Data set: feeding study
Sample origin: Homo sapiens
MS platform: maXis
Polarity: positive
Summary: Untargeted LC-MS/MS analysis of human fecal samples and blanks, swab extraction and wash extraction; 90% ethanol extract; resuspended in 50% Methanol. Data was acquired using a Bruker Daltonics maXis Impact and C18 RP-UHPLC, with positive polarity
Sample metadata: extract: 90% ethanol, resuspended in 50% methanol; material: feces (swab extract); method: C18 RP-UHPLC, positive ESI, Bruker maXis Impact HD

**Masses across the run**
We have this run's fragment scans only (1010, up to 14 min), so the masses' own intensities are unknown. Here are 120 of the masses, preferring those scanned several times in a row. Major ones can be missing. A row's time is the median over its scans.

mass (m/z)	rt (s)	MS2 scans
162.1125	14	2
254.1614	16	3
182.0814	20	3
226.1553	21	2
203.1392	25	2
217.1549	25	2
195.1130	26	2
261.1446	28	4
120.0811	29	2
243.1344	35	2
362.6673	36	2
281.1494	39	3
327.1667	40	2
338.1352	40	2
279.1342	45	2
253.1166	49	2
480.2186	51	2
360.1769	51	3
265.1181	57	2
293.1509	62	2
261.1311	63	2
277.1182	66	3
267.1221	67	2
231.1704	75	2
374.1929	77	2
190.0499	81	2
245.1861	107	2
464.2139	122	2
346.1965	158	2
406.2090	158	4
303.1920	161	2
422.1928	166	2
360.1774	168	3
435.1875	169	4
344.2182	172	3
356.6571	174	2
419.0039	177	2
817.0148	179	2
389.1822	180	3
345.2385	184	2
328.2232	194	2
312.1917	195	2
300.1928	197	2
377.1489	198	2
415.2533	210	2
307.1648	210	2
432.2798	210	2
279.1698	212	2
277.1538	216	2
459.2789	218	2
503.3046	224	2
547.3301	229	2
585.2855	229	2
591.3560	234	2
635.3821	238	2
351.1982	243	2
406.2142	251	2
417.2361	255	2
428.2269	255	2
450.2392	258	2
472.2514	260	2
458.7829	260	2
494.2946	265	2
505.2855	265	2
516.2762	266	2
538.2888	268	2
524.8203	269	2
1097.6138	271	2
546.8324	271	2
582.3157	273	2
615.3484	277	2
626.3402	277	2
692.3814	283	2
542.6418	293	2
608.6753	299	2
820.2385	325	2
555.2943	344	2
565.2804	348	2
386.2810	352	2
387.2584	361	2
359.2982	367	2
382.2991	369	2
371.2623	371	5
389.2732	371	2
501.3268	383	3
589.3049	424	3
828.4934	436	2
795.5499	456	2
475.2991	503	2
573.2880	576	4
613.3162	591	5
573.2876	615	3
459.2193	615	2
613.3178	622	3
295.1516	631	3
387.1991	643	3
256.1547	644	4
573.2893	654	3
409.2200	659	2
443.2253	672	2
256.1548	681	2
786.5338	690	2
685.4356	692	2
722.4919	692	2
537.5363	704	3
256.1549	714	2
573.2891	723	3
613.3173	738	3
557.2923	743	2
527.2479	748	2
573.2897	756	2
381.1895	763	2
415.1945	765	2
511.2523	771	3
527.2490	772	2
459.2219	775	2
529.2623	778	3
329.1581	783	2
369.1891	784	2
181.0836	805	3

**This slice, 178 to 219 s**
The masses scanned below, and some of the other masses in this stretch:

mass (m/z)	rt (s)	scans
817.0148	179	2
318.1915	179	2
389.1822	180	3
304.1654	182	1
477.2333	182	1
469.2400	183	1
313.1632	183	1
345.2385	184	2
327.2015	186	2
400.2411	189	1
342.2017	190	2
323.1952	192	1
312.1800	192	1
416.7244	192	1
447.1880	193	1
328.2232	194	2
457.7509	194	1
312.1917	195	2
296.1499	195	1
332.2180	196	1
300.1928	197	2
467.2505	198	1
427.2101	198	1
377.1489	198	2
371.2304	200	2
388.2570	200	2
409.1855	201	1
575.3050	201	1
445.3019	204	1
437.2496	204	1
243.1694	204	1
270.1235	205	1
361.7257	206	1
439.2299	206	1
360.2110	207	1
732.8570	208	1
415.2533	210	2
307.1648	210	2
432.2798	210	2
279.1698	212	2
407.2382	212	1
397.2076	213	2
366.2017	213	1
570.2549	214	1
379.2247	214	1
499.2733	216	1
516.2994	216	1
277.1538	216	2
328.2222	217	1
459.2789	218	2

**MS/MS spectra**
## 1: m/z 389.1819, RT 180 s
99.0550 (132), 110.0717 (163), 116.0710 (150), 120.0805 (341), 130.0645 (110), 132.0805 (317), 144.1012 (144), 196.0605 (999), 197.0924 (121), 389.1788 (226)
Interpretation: Likely formula C19H24N4O5 ([M+H]+, ion C19H25N4O5+).
Peak assignments:
- 99.0550 C4H7N2O+
- 110.0717 C5H8N3+
- 116.0710 C5H10NO2+
- 120.0805 C8H10N+
- 130.0645 C9H8N+
- 132.0805 C9H10N+
- 196.0605 C9H10NO4+
- 197.0924 C9H13N2O3+
- 389.1788 precursor

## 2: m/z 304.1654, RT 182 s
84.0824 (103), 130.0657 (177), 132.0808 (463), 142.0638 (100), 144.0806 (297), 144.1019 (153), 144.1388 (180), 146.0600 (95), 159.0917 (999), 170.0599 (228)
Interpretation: Tentatively tryptophylvaline, CC(C)C(NC(=O)C(N)Cc1c[nH]c2ccccc12)C(=O)O or a related isomer (C16H21N3O3, [M+H]+). Class: Carboxylic acids and derivatives.
Peak assignments:
- 130.0657 C9H8N+
- 132.0808 C9H10N+
- 144.0806 C10H10N+
- 144.1019 C7H14NO2+
- 144.1388 C8H18NO+
- 146.0600 C9H8NO+
- 159.0917 C10H11N2+
- 170.0599 C11H8NO+

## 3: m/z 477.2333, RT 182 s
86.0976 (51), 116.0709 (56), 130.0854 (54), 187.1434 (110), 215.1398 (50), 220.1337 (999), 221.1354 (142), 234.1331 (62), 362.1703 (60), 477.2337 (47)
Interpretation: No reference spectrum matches. No formula scored well. Small ions: 116.0709 C5H10NO2+, 86.0976 C5H12N+.

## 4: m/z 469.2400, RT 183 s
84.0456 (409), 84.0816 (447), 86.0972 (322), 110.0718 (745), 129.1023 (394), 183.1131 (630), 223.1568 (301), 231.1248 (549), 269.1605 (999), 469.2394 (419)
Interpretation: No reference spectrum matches. No formula scored well. Small ions: 86.0972 C5H12N+, 84.0816 C5H10N+, 84.0456 C4H6NO+.

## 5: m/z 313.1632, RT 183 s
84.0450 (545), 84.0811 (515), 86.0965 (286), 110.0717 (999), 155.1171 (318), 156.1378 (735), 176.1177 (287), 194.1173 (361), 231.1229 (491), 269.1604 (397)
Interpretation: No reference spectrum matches. No formula scored well. Small ions: 86.0965 C5H12N+, 84.0811 C5H10N+, 84.0450 C4H6NO+.

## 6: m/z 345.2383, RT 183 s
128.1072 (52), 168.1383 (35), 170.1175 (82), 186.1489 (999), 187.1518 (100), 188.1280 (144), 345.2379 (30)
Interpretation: Likely formula C17H32N2O5 ([M+H]+, ion C17H33N2O5+).
Peak assignments:
- 128.1072 C7H14NO+
- 170.1175 C9H16NO2+
- 186.1489 C10H20NO2+
- 188.1280 C9H18NO3+
- 345.2379 precursor

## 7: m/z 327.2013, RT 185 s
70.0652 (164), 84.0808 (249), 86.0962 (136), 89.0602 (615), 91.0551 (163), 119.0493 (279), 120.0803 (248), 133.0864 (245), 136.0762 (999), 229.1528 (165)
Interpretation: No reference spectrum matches. No formula scored well. Small ions: 91.0551 C7H7+, 89.0602 C4H9O2+, 86.0962 C5H12N+, 84.0808 C5H10N+, 70.0652 C4H8N+.

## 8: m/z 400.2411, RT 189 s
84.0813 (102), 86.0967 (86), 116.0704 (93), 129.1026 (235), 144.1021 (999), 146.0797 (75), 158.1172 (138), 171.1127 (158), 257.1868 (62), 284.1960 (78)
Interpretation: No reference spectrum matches. No formula scored well. Small ions: 116.0704 C5H10NO2+, 86.0967 C5H12N+, 84.0813 C5H10N+.

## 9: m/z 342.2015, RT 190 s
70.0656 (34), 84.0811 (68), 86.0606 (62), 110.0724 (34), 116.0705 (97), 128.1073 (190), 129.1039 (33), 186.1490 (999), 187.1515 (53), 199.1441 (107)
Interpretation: Best ion formula, uncertain: C16H28N3O5+. This spectrum alone may not be enough to confirm it.
Peak assignments:
- 84.0811 C5H10N+
- 86.0606 C4H8NO+
- 116.0705 C5H10NO2+
- 128.1073 C7H14NO+
- 186.1490 C10H20NO2+
- 199.1441 C10H19N2O2+

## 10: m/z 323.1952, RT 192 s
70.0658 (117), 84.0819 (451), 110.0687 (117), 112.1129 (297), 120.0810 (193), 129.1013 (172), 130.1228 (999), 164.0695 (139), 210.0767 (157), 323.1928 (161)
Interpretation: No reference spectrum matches. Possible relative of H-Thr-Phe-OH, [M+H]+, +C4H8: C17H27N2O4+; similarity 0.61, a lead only. Candidate ion formulas, none certain: C17H27N2O4+ 0.09. Small ions: 120.0810 C8H10N+, 112.1129 C7H14N+, 84.0819 C5H10N+, 70.0658 C4H8N+.

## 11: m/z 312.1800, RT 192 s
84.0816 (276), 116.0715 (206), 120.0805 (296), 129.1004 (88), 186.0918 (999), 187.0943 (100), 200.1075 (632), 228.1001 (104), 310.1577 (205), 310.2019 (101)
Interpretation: Best ion formula, uncertain: C16H26NO5+. This scan alone may not settle the call.
Peak assignments:
- 84.0816 C5H10N+
- 116.0715 C5H10NO2+
- 120.0805 C8H10N+
- 200.1075 C13H14NO+
- 228.1001 C11H16O5+•

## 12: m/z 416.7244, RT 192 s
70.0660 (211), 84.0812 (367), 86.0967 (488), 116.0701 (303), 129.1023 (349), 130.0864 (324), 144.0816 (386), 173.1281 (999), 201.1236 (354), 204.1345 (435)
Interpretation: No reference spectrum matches. No formula scored well. Small ions: 144.0816 C10H10N+, 116.0701 C5H10NO2+, 86.0967 C5H12N+, 84.0812 C5H10N+, 70.0660 C4H8N+.

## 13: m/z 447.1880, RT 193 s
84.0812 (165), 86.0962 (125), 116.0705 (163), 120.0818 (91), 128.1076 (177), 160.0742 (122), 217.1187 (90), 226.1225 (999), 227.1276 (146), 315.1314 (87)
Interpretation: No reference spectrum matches. Candidate ion formulas, none certain: C21H27N4O7+ 0.13. Small ions: 120.0818 C8H10N+, 116.0705 C5H10NO2+, 86.0962 C5H12N+, 84.0812 C5H10N+.

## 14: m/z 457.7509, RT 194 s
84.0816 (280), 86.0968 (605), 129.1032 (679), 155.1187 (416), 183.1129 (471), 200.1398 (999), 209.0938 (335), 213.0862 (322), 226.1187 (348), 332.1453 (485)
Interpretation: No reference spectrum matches. No formula scored well. Small ions: 129.1032 C6H13N2O+, 86.0968 C5H12N+, 84.0816 C5H10N+.

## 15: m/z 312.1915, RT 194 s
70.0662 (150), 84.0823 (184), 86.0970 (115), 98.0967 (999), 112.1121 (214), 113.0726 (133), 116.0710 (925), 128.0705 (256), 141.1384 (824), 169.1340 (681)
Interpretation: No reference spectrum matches. Candidate ion formulas, none certain: C15H26N3O4+ 0.53. The first would be C15H25N3O4 as [M+H]+. Assuming C15H26N3O4+: fragment formulas: 169.1340 C9H17N2O+, 141.1384 C8H17N2+, 128.0705 C6H10NO2+, 116.0710 C5H10NO2+, 112.1121 C7H14N+, 98.0967 C6H12N+, 86.0970 C5H12N+, 70.0662 C4H8N+.

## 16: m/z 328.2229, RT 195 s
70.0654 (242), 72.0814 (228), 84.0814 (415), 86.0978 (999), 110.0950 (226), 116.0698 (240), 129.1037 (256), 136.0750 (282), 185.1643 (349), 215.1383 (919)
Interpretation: Best ion formula, uncertain: C16H30N3O4+.
Peak assignments:
- 70.0654 C4H8N+
- 72.0814 C4H10N+
- 84.0814 C5H10N+
- 86.0978 C5H12N+
- 116.0698 C5H10NO2+
- 129.1037 C6H13N2O+
- 136.0750 C8H10NO+
- 185.1643 C10H21N2O+
- 215.1383 C10H19N2O3+
Chance of each structure for C16H29N3O4 [M+H]+:
- Ile-Val-Pro, CCC(C)C(N)C(=O)NC(C(=O)N1CCCC1C(=O)O)C(C)C 0.15
- Leu-Val-Pro, CC(C)CC(N)C(=O)NC(C(=O)N1CCCC1C(=O)O)C(C)C 0.12
- Val-Ile-Pro, CCC(C)C(NC(=O)C(N)C(C)C)C(=O)N1CCCC1C(=O)O 0.04
- not listed 0.69

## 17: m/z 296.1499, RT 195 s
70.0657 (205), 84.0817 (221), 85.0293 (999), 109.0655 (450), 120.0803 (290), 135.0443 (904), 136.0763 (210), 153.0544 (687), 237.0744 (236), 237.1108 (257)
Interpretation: Likely formula C15H21NO5 ([M+H]+, ion C15H22NO5+).
Peak assignments:
- 70.0657 C4H8N+
- 84.0817 C5H10N+
- 85.0293 C4H5O2+
- 109.0655 C7H9O+
- 120.0803 C8H10N+
- 135.0443 C8H7O2+
- 136.0763 C8H10NO+
- 153.0544 C8H9O3+

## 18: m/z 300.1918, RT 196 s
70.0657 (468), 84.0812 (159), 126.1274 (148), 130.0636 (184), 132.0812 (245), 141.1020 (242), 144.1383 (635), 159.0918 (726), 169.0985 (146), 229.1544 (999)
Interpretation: Likely formula C14H25N3O4 ([M+H]+, ion C14H26N3O4+).
Peak assignments:
- 70.0657 C4H8N+
- 84.0812 C5H10N+
- 126.1274 C8H16N+
- 132.0812 C9H10N+
- 141.1020 C7H13N2O+
- 144.1383 C8H18NO+
- 159.0918 C10H11N2+
- 169.0985 C8H13N2O2+
- 229.1544 C11H21N2O3+ (C3H5NO lost)
Chance of each structure for C14H25N3O4 [M+H]+:
- Ala-Pro-Ile, CCC(C)C(NC(=O)C1CCCN1C(=O)C(C)N)C(=O)O 0.10
- Ala-Pro-Leu, CC(C)CC(NC(=O)C1CCCN1C(=O)C(C)N)C(=O)O 0.06
- not listed 0.84

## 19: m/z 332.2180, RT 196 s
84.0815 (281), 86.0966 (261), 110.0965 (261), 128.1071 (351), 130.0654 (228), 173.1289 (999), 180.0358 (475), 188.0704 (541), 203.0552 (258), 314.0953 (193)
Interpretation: Likely formula C15H29N3O5 ([M+H]+, ion C15H30N3O5+). This scan alone may not settle the call.
Peak assignments:
- 84.0815 C5H10N+
- 86.0966 C5H12N+
- 110.0965 C7H12N+
- 128.1071 C7H14NO+
- 130.0654 C9H8N+
- 173.1289 C8H17N2O2+
Chance of each structure for C15H29N3O5 [M+H]+:
- Ser-Ile-Ile, CCC(C)C(NC(=O)C(NC(=O)C(N)CO)C(C)CC)C(=O)O 0.17
- Ser-Leu-Leu, CC(C)CC(NC(=O)C(CC(C)C)NC(=O)C(N)CO)C(=O)O 0.06
- Ser-Ile-Leu, CCC(C)C(NC(=O)C(N)CO)C(=O)NC(CC(C)C)C(=O)O 0.06
- Thr-Val-Leu, CC(C)CC(NC(=O)C(NC(=O)C(N)C(C)O)C(C)C)C(=O)O 0.05
- Thr-Val-Ile, CCC(C)C(NC(=O)C(NC(=O)C(N)C(C)O)C(C)C)C(=O)O 0.05
- not listed 0.61

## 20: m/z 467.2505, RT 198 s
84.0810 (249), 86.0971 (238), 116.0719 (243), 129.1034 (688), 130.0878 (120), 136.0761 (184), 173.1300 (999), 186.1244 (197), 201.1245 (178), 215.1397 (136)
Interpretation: Likely formula C22H34N4O7 ([M+H]+, ion C22H35N4O7+). This scan alone may not settle the call.
Peak assignments:
- 84.0810 C5H10N+
- 86.0971 C5H12N+
- 116.0719 C5H10NO2+
- 129.1034 C6H13N2O+
- 130.0878 C6H12NO2+
- 136.0761 C8H10NO+
- 173.1300 C8H17N2O2+
- 186.1244 C8H16N3O2+
- 201.1245 C9H17N2O3+
- 215.1397 C10H19N2O3+
Chance of each structure for C22H34N4O7 [M+H]+:
- CC(C)CC(NC(=O)C(NC(=O)C(N)Cc1ccccc1)C(C)O)C(=O)NC(CO)C(=O)O (in silico) 0.12
- CCC(C)C(NC(=O)C(NC(=O)C(N)Cc1ccccc1)C(C)O)C(=O)NC(CO)C(=O)O (in silico) 0.05
- not listed 0.83

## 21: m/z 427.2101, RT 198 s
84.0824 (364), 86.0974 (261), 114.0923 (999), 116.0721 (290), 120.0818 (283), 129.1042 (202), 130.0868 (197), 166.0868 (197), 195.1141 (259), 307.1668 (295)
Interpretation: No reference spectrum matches. No formula scored well. Small ions: 120.0818 C8H10N+, 116.0721 C5H10NO2+, 114.0923 C6H12NO+, 86.0974 C5H12N+.

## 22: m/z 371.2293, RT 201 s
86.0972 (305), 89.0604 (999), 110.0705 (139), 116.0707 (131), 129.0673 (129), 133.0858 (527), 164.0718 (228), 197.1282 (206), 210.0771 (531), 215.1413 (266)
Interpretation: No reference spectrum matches. No formula scored well. Small ions: 116.0707 C5H10NO2+, 89.0604 C4H9O2+, 86.0972 C5H12N+.

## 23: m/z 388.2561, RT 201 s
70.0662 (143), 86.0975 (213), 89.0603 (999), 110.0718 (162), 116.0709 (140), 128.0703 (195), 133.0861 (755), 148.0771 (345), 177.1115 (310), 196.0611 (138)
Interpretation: Best ion formula, uncertain: C16H38NO9+. This scan alone may not settle the call.
Peak assignments:
- 89.0603 C4H9O2+
- 133.0861 C6H13O3+
- 177.1115 C8H17O4+

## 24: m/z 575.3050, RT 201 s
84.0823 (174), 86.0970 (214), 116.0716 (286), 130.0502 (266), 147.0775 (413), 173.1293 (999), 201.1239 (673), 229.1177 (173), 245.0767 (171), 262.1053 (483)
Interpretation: Likely formula C24H42N6O10 ([M+H]+, ion C24H43N6O10+). Class: Carboxylic acids and derivatives.
Peak assignments:
- 86.0970 C5H12N+
- 116.0716 C5H10NO2+
- 130.0502 C5H8NO3+
- 147.0775 C5H11N2O3+
- 173.1293 C8H17N2O2+
- 201.1239 C9H17N2O3+
- 245.0767 C9H13N2O6+
- 262.1053 C9H16N3O6+

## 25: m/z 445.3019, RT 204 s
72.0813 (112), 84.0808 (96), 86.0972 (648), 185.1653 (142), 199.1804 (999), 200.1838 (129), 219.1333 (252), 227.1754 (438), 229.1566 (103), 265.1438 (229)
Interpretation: Likely formula C21H40N4O6 ([M+H]+, ion C21H41N4O6+).
Peak assignments:
- 72.0813 C4H10N+
- 84.0808 C5H10N+
- 86.0972 C5H12N+
- 185.1653 C10H21N2O+
- 199.1804 C11H23N2O+
- 219.1333 C9H19N2O4+
- 227.1754 C12H23N2O2+
- 229.1566 C11H21N2O3+

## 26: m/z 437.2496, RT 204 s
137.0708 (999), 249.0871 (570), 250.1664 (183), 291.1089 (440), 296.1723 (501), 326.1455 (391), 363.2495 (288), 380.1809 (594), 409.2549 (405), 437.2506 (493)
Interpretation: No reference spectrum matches. No formula scored well. Losses from the precursor: CO to 409.2549, C2H2O3 to 363.2495.

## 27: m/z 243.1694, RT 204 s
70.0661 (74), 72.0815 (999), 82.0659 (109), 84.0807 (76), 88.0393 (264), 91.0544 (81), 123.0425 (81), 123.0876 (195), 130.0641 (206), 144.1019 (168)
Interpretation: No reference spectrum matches. No formula scored well. Small ions: 88.0393 C3H6NO2+, 84.0807 C5H10N+, 82.0659 C5H8N+, 72.0815 C4H10N+, 70.0661 C4H8N+.

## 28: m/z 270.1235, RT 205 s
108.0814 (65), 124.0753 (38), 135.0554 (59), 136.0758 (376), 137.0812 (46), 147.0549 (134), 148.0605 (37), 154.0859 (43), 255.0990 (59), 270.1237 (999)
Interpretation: Likely formula C15H15N3O2 ([M+H]+, ion C15H16N3O2+).
Peak assignments:
- 108.0814 C7H10N+
- 124.0753 C7H10NO+
- 135.0554 C7H7N2O+
- 136.0758 C8H10NO+
- 147.0549 C8H7N2O+
- 154.0859 C8H12NO2+
- 255.0990 C14H13N3O2+•
- 270.1237 precursor
Chance of each structure for C15H15N3O2 [M+H]+:
- Cc1c[nH]c(Cc2nc3ccc(O)cc3[nH]2)c(C)c1=O (in silico) 0.19
- not listed 0.81

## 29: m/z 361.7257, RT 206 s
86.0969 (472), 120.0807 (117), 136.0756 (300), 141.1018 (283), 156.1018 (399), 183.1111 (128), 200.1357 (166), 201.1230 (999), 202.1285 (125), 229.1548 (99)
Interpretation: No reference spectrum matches. No formula scored well. Small ions: 120.0807 C8H10N+, 86.0969 C5H12N+.

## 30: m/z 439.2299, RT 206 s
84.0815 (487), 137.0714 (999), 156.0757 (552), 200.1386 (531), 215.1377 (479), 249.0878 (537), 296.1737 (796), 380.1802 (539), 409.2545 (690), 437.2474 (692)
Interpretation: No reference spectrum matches. No formula scored well. Small ions: 84.0815 C5H10N+.

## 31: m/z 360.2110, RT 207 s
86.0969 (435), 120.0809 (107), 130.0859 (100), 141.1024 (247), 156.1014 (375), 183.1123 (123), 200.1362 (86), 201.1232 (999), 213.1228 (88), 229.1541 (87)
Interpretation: Likely formula C16H29N3O6 ([M+H]+, ion C16H30N3O6+).
Peak assignments:
- 86.0969 C5H12N+
- 120.0809 C8H10N+
- 130.0859 C6H12NO2+
- 141.1024 C7H13N2O+
- 156.1014 C8H14NO2+
- 183.1123 C9H15N2O2+
- 201.1232 C9H17N2O3+
- 213.1228 C10H17N2O3+
- 229.1541 C11H21N2O3+
Chance of each structure for C16H29N3O6 [M+H]+:
- Asp-Ile-Ile, CCC(C)C(NC(=O)C(NC(=O)C(N)CC(=O)O)C(C)CC)C(=O)O 0.11
- Asp-Leu-Ile, CCC(C)C(NC(=O)C(CC(C)C)NC(=O)C(N)CC(=O)O)C(=O)O 0.08
- Asp-Leu-Leu, CC(C)CC(NC(=O)C(CC(C)C)NC(=O)C(N)CC(=O)O)C(=O)O 0.07
- Asp-Ile-Leu, CCC(C)C(NC(=O)C(N)CC(=O)O)C(=O)NC(CC(C)C)C(=O)O 0.07
- not listed 0.67

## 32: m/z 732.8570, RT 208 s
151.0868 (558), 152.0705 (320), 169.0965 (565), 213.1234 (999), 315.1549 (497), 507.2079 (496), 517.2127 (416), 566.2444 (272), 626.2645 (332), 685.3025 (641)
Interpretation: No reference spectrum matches. No formula scored well.

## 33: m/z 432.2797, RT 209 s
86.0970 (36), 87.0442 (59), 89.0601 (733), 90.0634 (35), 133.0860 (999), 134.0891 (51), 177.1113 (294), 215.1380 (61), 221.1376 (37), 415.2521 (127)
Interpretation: [M+NH4]+ of C18H38O10, probably Nonaethylene glycol, OCCOCCOCCOCCOCCOCCOCCOCCOCCO.
Peak assignments:
- 87.0442 C4H7O2+
- 89.0601 C4H9O2+ (piece *CCOCCO)
- 133.0860 C6H13O3+ (piece *CCOCCOCCO)
- 415.2521 C18H39O10+ (NH3 lost)
Chance of each structure for C18H38O10 [M+NH4]+:
- Nonaethylene glycol, OCCOCCOCCOCCOCCOCCOCCOCCOCCO 0.85
- not listed 0.15

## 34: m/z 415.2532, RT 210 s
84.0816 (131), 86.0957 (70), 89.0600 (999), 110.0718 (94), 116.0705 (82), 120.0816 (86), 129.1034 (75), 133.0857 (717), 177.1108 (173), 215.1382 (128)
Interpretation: Appears at about the same time as scan 33, and together they fit one molecule, C18H38O10, as [M+NH4]+ there and [M+H]+ here. From this scan alone: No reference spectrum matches. No formula scored well. Small ions: 129.1034 C6H13N2O+, 120.0816 C8H10N+, 116.0705 C5H10NO2+, 89.0600 C4H9O2+, 86.0957 C5H12N+, 84.0816 C5H10N+.

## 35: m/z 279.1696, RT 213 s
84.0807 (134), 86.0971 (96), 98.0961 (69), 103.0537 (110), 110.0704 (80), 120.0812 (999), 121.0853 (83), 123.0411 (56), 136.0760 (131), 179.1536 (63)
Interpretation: Tentatively Phenylalanylisoleucine, CCC(C)C(NC(=O)C(N)Cc1ccccc1)C(=O)O or a related isomer (C15H22N2O3, [M+H]+).
Peak assignments:
- 84.0807 C5H10N+
- 86.0971 C5H12N+
- 98.0961 C6H12N+
- 103.0537 C8H7+
- 120.0812 C8H10N+
- 136.0760 C8H10NO+
- 179.1536 C11H19N2+
Chance of each structure for C15H22N2O3 [M+H]+:
- H-Leu-Phe-OH, CC(C)CC(N)C(=O)NC(Cc1ccccc1)C(=O)O 0.09
- Phenylalanylisoleucine, CCC(C)C(NC(=O)C(N)Cc1ccccc1)C(=O)O 0.09
- H-Phe-Leu-OH, CC(C)CC(NC(=O)C(N)Cc1ccccc1)C(=O)O 0.09
- not listed 0.73

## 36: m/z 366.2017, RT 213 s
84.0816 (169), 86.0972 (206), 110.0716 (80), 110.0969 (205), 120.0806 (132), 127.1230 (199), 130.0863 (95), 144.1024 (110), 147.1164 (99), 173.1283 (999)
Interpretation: Likely formula C18H27N3O5 ([M+H]+, ion C18H28N3O5+).
Peak assignments:
- 84.0816 C5H10N+
- 86.0972 C5H12N+
- 110.0716 C5H8N3+
- 110.0969 C7H12N+
- 120.0806 C8H10N+
- 127.1230 C7H15N2+
- 130.0863 C6H12NO2+
- 144.1024 C7H14NO2+
- 147.1164 C11H15+
- 173.1283 C8H17N2O2+
Chance of each structure for C18H27N3O5 [M+H]+:
- Ser-Leu-Phe, CC(C)CC(NC(=O)C(N)CO)C(=O)NC(Cc1ccccc1)C(=O)O 0.07
- Leu-Ser-Phe, CC(C)CC(N)C(=O)NC(CO)C(=O)NC(Cc1ccccc1)C(=O)O 0.04
- not listed 0.89

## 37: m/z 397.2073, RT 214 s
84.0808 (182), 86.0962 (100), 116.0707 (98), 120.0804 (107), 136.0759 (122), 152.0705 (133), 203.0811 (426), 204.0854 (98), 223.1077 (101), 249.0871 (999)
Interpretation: Best ion formula, uncertain: C18H29N4O6+. This spectrum alone may not be enough to confirm it.
Peak assignments:
- 84.0808 C5H10N+
- 86.0962 C5H12N+
- 116.0707 C5H10NO2+
- 120.0804 C8H10N+
- 136.0759 C8H10NO+
- 152.0705 C8H10NO2+
- 203.0811 C11H11N2O2+
- 223.1077 C11H15N2O3+
- 249.0871 C12H13N2O4+
Chance of each structure for C18H28N4O6 [M+H]+:
- CC(C)CC(NC(=O)CNC(=O)C1CCC(=O)N1)C(=O)N1CCCC1C(=O)O (in silico) 0.07
- CCC(C)C(NC(=O)CNC(=O)C1CCC(=O)N1)C(=O)N1CCCC1C(=O)O (in silico) 0.03
- not listed 0.90

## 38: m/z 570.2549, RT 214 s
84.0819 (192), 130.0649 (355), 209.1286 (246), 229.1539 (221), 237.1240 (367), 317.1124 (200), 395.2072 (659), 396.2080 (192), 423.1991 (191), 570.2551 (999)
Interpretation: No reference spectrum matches. No formula scored well. Small ions: 84.0819 C5H10N+.

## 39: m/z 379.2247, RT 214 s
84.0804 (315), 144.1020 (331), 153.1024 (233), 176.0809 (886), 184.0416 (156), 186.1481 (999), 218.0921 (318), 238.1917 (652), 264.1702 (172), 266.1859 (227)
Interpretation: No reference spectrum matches. No formula scored well. Small ions: 84.0804 C5H10N+.

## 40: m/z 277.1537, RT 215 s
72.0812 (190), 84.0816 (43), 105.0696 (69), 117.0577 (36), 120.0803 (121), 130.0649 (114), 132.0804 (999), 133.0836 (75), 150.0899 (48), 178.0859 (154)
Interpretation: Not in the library, but it fragments like Valylphenylalanine (CC(C)C(N)C(=O)NC(Cc1ccccc1)C(=O)O) offset by +12.0000 = +C. Likely C15H20N2O3, observed as [M+H]+. The scaffold is a hypothesis.
Peak assignments:
- 72.0812 C4H10N+
- 84.0816 C5H10N+
- 105.0696 C8H9+
- 120.0803 C8H10N+
- 130.0649 C9H8N+
- 132.0804 C9H10N+
- 178.0859 C10H12NO2+ (C5H9NO lost)

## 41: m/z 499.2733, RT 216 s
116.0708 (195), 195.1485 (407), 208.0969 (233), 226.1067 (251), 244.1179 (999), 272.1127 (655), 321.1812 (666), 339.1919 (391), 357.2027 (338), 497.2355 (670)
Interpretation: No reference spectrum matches. No formula scored well. Small ions: 116.0708 C5H10NO2+.

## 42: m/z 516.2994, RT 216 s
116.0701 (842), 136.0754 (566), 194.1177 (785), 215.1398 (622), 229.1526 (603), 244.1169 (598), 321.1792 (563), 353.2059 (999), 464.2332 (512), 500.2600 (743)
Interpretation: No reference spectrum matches. No formula scored well. Small ions: 116.0701 C5H10NO2+.

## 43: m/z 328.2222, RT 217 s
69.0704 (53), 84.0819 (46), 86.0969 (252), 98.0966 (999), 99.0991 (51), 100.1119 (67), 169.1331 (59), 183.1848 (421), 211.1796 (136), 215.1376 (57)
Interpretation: Best ion formula, uncertain: C16H30N3O4+.
Peak assignments:
- 69.0704 C5H9+
- 84.0819 C5H10N+
- 86.0969 C5H12N+
- 98.0966 C6H12N+
- 100.1119 C6H14N+
- 169.1331 C9H17N2O+
- 183.1848 C11H23N2+
- 211.1796 C12H23N2O+

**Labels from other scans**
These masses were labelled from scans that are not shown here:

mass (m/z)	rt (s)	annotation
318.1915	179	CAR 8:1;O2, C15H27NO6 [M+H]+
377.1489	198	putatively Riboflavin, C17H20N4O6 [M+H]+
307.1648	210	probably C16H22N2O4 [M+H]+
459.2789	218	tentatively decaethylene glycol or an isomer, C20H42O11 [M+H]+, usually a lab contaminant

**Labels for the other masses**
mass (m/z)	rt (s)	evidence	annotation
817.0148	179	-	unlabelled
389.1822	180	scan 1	probably C19H24N4O5 [M+H]+
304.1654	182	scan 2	tentatively tryptophylvaline or an isomer, C16H21N3O3 [M+H]+
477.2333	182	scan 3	unlabelled
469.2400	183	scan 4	unlabelled
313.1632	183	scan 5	unlabelled
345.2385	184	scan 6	probably C17H32N2O5 [M+H]+
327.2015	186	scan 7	unlabelled
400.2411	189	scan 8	unlabelled
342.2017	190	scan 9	tentatively C16H28N3O5+
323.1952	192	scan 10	unlabelled
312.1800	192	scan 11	tentatively C16H26NO5+
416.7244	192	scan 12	unlabelled
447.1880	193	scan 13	unlabelled
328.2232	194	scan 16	tentatively C16H30N3O4+
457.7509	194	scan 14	unlabelled
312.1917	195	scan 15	unlabelled
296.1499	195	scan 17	probably C15H21NO5 [M+H]+
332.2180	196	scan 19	probably C15H29N3O5 [M+H]+
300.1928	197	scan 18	probably C14H25N3O4 [M+H]+
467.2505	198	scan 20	probably C22H34N4O7 [M+H]+
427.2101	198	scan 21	unlabelled
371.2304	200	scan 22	unlabelled
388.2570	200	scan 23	tentatively C16H38NO9+
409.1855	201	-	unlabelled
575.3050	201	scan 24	probably C24H42N6O10 [M+H]+
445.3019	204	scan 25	probably C21H40N4O6 [M+H]+
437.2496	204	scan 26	unlabelled
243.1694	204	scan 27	unlabelled
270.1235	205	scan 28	probably C15H15N3O2 [M+H]+
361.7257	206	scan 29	unlabelled
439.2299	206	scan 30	unlabelled
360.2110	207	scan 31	probably C16H29N3O6 [M+H]+
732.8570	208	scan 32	unlabelled
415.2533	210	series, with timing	probably [M+H]+ of the molecule that gives 432.2798 (likely Nonaethylene glycol), usually a lab contaminant
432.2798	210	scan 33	likely Nonaethylene glycol, C18H38O10 [M+NH4]+, usually a lab contaminant
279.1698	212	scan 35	tentatively Phenylalanylisoleucine or an isomer, C15H22N2O3 [M+H]+
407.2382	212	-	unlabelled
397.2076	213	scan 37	tentatively C18H29N4O6+
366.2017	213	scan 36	probably C18H27N3O5 [M+H]+
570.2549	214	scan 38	unlabelled
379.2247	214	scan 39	unlabelled
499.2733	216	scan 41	unlabelled
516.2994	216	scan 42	unlabelled
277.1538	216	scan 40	probably C15H20N2O3 [M+H]+
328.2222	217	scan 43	tentatively C16H30N3O4+

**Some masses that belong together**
- At 210 s, 2 masses probably come from one molecule, likely Nonaethylene glycol (C18H38O10), usually a lab contaminant: 432.2798 [M+NH4]+ and 415.2533 [M+H]+.